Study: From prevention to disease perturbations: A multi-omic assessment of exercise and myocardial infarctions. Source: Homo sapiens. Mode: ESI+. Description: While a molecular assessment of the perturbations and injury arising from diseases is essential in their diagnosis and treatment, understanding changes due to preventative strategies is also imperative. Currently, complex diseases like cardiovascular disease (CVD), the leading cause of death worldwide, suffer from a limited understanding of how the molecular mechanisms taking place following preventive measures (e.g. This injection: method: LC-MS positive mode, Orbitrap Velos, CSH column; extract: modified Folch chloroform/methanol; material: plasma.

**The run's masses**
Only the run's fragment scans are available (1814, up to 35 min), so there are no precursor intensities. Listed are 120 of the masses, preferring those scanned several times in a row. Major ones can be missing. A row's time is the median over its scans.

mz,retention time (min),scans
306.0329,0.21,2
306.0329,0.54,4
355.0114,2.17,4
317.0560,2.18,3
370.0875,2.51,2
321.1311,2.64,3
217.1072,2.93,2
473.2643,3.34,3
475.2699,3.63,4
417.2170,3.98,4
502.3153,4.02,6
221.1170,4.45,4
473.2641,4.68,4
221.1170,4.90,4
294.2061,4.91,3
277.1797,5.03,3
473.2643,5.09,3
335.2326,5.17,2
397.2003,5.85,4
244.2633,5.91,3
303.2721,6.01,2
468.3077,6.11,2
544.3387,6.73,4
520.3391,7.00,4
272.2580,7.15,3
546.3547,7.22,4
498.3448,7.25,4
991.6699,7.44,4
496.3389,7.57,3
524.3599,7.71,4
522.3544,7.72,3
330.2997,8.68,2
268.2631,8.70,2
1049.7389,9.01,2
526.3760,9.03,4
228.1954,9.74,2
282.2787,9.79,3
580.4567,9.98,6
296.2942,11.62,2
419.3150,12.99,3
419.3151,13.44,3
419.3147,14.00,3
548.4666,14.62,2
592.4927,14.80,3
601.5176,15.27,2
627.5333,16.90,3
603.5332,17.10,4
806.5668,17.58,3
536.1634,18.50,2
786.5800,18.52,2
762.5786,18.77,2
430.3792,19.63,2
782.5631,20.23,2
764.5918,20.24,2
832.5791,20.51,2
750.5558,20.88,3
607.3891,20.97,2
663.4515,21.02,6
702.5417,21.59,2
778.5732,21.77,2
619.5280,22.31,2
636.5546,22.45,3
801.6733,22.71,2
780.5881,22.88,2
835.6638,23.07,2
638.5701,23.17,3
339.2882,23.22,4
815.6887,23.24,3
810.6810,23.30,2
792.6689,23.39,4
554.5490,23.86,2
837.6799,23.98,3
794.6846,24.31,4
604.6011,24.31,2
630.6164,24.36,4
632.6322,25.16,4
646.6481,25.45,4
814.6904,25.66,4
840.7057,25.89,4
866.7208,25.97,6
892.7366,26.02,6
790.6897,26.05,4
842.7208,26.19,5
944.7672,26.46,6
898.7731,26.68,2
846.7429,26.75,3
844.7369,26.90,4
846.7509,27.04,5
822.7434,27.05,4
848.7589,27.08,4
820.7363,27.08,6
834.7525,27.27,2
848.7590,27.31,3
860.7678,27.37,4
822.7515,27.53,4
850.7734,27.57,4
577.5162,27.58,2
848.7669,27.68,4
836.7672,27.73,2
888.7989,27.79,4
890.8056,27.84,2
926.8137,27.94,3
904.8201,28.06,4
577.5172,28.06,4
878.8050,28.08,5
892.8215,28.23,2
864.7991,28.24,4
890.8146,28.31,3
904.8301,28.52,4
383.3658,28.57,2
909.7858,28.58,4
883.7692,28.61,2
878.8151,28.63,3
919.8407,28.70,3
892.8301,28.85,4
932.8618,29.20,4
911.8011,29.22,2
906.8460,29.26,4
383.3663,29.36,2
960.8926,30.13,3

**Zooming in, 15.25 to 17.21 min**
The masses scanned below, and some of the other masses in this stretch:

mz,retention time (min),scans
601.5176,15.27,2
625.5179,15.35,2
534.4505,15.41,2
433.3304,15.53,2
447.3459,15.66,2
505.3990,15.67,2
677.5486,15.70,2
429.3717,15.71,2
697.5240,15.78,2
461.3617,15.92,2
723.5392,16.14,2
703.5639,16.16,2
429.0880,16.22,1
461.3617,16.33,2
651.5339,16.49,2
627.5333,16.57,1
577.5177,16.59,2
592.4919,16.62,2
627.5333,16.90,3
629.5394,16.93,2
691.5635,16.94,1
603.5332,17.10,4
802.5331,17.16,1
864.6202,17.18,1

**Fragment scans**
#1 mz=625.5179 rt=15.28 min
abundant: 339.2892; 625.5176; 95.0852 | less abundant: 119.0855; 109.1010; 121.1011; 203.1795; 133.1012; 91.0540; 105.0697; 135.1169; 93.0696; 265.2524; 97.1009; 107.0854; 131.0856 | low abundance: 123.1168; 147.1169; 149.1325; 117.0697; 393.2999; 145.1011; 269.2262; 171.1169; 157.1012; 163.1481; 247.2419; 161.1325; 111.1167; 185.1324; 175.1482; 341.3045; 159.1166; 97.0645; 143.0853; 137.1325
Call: Likely formula C41H70O5 ([M+H-H2O]+, ion C41H69O4+).
Peak formulas, by exact mass: 91.0540 C7H7+; 93.0696 C7H9+; 95.0852 C7H11+; 97.0645 C6H9O+; 97.1009 C7H13+; 105.0697 C8H9+; 107.0854 C8H11+; 109.1010 C8H13+; 111.1167 C8H15+; 117.0697 C9H9+; 119.0855 C9H11+; 121.1011 C9H13+; 123.1168 C9H15+; 131.0856 C10H11+; 133.1012 C10H13+; 135.1169 C10H15+; 137.1325 C10H17+; 143.0853 C11H11+; 145.1011 C11H13+; 147.1169 C11H15+; 149.1325 C11H17+; 157.1012 C12H13+; 159.1166 C12H15+; 161.1325 C12H17+; 163.1481 C12H19+; 171.1169 C13H15+; 175.1482 C13H19+; 185.1324 C14H17+; 203.1795 C15H23+; 247.2419 C18H31+; 265.2524 C18H33O+; 269.2262 C20H29+; 339.2892 C21H39O3+; 341.3045 C21H41O3+; 393.2999 C24H41O4+; 625.5176 precursor

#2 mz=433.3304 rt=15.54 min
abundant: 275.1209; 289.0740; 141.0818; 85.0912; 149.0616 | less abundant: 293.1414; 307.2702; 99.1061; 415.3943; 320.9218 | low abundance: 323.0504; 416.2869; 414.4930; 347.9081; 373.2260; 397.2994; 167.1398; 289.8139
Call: Tentative composition C27H45O4+. This scan alone may not settle the call. Much of the strong signal is not assigned to this ion.

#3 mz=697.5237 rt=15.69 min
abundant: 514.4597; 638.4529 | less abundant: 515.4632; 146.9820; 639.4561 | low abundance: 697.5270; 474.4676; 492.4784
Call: [M+Na]+ of SM 32:1;O2, C37H75N2O6P.
Peak formulas, by exact mass: 146.9820 C2H5NaO4P+; 638.4529 C34H66NNaO6P+; 697.5270 precursor

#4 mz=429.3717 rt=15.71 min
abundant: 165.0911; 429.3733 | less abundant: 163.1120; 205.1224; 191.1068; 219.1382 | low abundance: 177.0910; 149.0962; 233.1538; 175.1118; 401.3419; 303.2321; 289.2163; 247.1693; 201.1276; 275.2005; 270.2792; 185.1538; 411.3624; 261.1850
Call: Composition C29H49O2+; not identified further. Class: Prenol lipids.
Peak formulas, by exact mass: 149.0962 C10H13O+; 163.1120 C11H15O+; 165.0911 C10H13O2+; 175.1118 C12H15O+; 177.0910 C11H13O2+; 191.1068 C12H15O2+; 205.1224 C13H17O2+; 219.1382 C14H19O2+; 233.1538 C15H21O2+; 247.1693 C16H23O2+; 289.2163 C19H29O2+; 303.2321 C20H31O2+; 401.3419 C27H45O2+; 429.3733 precursor

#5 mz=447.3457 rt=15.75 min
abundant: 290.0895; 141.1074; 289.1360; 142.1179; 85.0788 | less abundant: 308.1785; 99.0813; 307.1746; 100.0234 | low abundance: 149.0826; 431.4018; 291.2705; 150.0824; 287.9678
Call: Tentative composition C28H47O4+. This scan alone may not settle the call. Much of the strong signal is not assigned to this ion.

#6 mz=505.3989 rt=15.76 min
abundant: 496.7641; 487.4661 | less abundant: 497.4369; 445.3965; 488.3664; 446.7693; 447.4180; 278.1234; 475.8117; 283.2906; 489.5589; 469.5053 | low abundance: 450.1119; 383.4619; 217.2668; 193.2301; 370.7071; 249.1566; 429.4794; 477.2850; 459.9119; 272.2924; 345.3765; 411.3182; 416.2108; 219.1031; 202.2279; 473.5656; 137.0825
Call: Reads as siloxane background ion. This scan alone may not settle the call.

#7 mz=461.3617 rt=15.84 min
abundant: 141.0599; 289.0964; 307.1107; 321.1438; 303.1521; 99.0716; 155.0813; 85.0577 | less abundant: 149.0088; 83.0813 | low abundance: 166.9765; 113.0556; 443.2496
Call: Composition C29H49O4+; not identified further. This scan alone may not settle the call. Much of the strong signal is not assigned to this ion.

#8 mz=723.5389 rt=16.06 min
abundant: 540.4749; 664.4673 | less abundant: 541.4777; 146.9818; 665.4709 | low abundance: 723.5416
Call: [M+Na]+ of SM 34:2;O2, C39H77N2O6P.
Peak formulas, by exact mass: 146.9818 C2H5NaO4P+; 540.4749 C34H63NNaO2+; 664.4673 C36H68NNaO6P+; 723.5416 precursor

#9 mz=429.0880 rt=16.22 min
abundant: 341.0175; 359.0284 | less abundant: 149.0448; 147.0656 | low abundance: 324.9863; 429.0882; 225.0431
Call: Reads as siloxane background ion.

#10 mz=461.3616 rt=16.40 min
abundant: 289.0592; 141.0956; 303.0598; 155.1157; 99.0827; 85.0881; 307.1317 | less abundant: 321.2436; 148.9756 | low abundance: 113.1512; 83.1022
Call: Composition C29H49O4+; not identified further. This scan alone may not settle the call. Much of the strong signal is not assigned to this ion.

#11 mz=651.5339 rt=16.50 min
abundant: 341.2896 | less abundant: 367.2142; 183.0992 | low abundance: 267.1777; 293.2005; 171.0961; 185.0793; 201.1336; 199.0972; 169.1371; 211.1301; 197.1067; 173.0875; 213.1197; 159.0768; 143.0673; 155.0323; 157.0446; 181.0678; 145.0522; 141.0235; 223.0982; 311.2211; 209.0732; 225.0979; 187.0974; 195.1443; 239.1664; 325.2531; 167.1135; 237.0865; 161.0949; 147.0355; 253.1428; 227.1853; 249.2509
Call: Composition C43H71O4+; not identified further. This scan alone may not settle the call. Much of the strong signal is not assigned to this ion.

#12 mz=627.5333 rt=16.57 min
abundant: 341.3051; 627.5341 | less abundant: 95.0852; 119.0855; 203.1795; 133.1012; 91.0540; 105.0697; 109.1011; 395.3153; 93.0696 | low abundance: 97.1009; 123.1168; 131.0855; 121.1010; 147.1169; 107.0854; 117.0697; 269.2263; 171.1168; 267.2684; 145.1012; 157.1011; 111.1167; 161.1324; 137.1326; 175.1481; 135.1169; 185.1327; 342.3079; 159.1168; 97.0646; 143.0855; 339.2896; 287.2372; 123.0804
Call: Tentative composition C41H71O4+.
Peak formulas, by exact mass: 91.0540 C7H7+; 93.0696 C7H9+; 95.0852 C7H11+; 97.1009 C7H13+; 105.0697 C8H9+; 107.0854 C8H11+; 109.1011 C8H13+; 111.1167 C8H15+; 117.0697 C9H9+; 119.0855 C9H11+; 121.1010 C9H13+; 123.1168 C9H15+; 131.0855 C10H11+; 133.1012 C10H13+; 135.1169 C10H15+; 137.1326 C10H17+; 145.1012 C11H13+; 147.1169 C11H15+; 157.1011 C12H13+; 161.1324 C12H17+; 171.1168 C13H15+; 175.1481 C13H19+; 185.1327 C14H17+; 203.1795 C15H23+; 267.2684 C18H35O+; 269.2263 C20H29+; 341.3051 C21H41O3+; 395.3153 C24H43O4+; 627.5341 precursor

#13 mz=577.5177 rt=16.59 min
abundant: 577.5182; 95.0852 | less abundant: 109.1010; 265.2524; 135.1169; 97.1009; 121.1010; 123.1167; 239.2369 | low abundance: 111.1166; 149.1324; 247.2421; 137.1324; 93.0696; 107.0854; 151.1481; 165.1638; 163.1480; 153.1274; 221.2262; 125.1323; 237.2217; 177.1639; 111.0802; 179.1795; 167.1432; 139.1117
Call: Composition C37H69O4+; not identified further.
Peak formulas, by exact mass: 93.0696 C7H9+; 95.0852 C7H11+; 97.1009 C7H13+; 107.0854 C8H11+; 109.1010 C8H13+; 111.0802 C7H11O+; 111.1166 C8H15+; 121.1010 C9H13+; 123.1167 C9H15+; 125.1323 C9H17+; 135.1169 C10H15+; 137.1324 C10H17+; 149.1324 C11H17+; 151.1481 C11H19+; 153.1274 C10H17O+; 163.1480 C12H19+; 165.1638 C12H21+; 177.1639 C13H21+; 221.2262 C16H29+; 237.2217 C16H29O+; 239.2369 C16H31O+; 247.2421 C18H31+; 265.2524 C18H33O+; 577.5182 precursor

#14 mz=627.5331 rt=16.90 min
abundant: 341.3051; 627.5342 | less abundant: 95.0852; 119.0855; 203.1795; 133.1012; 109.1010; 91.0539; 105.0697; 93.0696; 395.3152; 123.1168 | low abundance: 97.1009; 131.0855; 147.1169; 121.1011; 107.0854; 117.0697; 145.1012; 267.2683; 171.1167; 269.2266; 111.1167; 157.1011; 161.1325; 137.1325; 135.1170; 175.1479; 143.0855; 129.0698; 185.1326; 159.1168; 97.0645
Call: Tentative composition C41H71O4+.
Peak formulas, by exact mass: 91.0539 C7H7+; 93.0696 C7H9+; 95.0852 C7H11+; 97.1009 C7H13+; 105.0697 C8H9+; 107.0854 C8H11+; 109.1010 C8H13+; 111.1167 C8H15+; 117.0697 C9H9+; 119.0855 C9H11+; 121.1011 C9H13+; 123.1168 C9H15+; 131.0855 C10H11+; 133.1012 C10H13+; 135.1170 C10H15+; 137.1325 C10H17+; 145.1012 C11H13+; 147.1169 C11H15+; 157.1011 C12H13+; 161.1325 C12H17+; 171.1167 C13H15+; 203.1795 C15H23+; 267.2683 C18H35O+; 269.2266 C20H29+; 341.3051 C21H41O3+; 395.3152 C24H43O4+; 627.5342 precursor

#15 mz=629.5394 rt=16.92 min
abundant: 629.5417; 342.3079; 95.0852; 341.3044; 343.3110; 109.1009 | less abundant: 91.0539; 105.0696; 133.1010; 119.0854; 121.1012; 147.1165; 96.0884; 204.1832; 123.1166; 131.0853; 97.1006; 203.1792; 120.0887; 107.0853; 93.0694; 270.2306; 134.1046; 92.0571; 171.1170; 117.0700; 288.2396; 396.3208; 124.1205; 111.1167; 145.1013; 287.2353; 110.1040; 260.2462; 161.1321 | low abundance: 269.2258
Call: Tentative composition C41H71O4+. The selected precursor is its M+2 isotope peak.

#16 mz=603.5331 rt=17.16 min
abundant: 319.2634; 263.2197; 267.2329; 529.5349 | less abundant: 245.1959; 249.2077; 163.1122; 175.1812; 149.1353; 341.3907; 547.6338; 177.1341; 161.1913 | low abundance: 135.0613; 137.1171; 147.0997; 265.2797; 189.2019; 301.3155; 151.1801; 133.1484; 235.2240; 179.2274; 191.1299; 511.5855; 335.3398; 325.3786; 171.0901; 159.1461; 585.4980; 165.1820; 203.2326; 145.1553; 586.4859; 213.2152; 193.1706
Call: Composition C39H71O4+; not identified further.

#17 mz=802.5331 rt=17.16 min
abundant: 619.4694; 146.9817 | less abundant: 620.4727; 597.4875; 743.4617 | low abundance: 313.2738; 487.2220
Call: Likely formula C44H78NO8P ([M+Na]+, ion C44H78NNaO8P+).
Peak formulas, by exact mass: 146.9817 C2H5NaO4P+; 313.2738 C19H37O3+; 487.2220 C25H37NaO6P+; 743.4617 C41H69NaO8P+

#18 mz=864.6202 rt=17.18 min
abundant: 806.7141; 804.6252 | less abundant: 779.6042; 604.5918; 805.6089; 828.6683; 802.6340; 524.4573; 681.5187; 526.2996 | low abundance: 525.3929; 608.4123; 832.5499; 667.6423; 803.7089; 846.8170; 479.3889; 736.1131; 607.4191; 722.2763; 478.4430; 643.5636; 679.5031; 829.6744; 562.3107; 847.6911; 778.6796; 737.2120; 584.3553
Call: Tentative composition C46H90NO11S+. This scan alone may not settle the call.

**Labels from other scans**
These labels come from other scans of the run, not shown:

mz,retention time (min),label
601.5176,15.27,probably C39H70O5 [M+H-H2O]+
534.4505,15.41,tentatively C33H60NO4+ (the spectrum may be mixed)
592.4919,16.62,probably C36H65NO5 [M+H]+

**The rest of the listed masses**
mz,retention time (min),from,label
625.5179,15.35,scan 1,probably C41H70O5 [M+H-H2O]+
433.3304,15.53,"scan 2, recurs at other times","tentatively C27H45O4+ (the spectrum may be mixed) (perhaps background, or a peak's tail)"
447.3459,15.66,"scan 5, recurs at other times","tentatively C28H47O4+ (the spectrum may be mixed) (perhaps background, or a peak's tail)"
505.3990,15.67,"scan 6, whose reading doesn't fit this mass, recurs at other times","unlabelled (perhaps background, or a peak's tail)"
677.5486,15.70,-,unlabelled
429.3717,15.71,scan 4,C29H49O2+
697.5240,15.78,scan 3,"SM 32:1;O2, C37H75N2O6P [M+Na]+"
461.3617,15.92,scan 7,probably C29H49O4+ (the spectrum may be mixed)
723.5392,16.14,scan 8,"SM 34:2;O2, C39H77N2O6P [M+Na]+"
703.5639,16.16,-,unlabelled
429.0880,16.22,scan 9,probably a siloxane background ion
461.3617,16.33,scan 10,probably C29H49O4+ (the spectrum may be mixed)
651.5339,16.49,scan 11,probably C43H71O4+ (the spectrum may be mixed)
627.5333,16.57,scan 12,tentatively C41H71O4+
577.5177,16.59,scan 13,C37H69O4+
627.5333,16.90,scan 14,tentatively C41H71O4+
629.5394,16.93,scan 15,perhaps an isotope peak of C41H71O4+
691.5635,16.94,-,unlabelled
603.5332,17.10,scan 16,probably C39H71O4+
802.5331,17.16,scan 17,probably C44H78NO8P [M+Na]+
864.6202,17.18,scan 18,tentatively C46H90NO11S+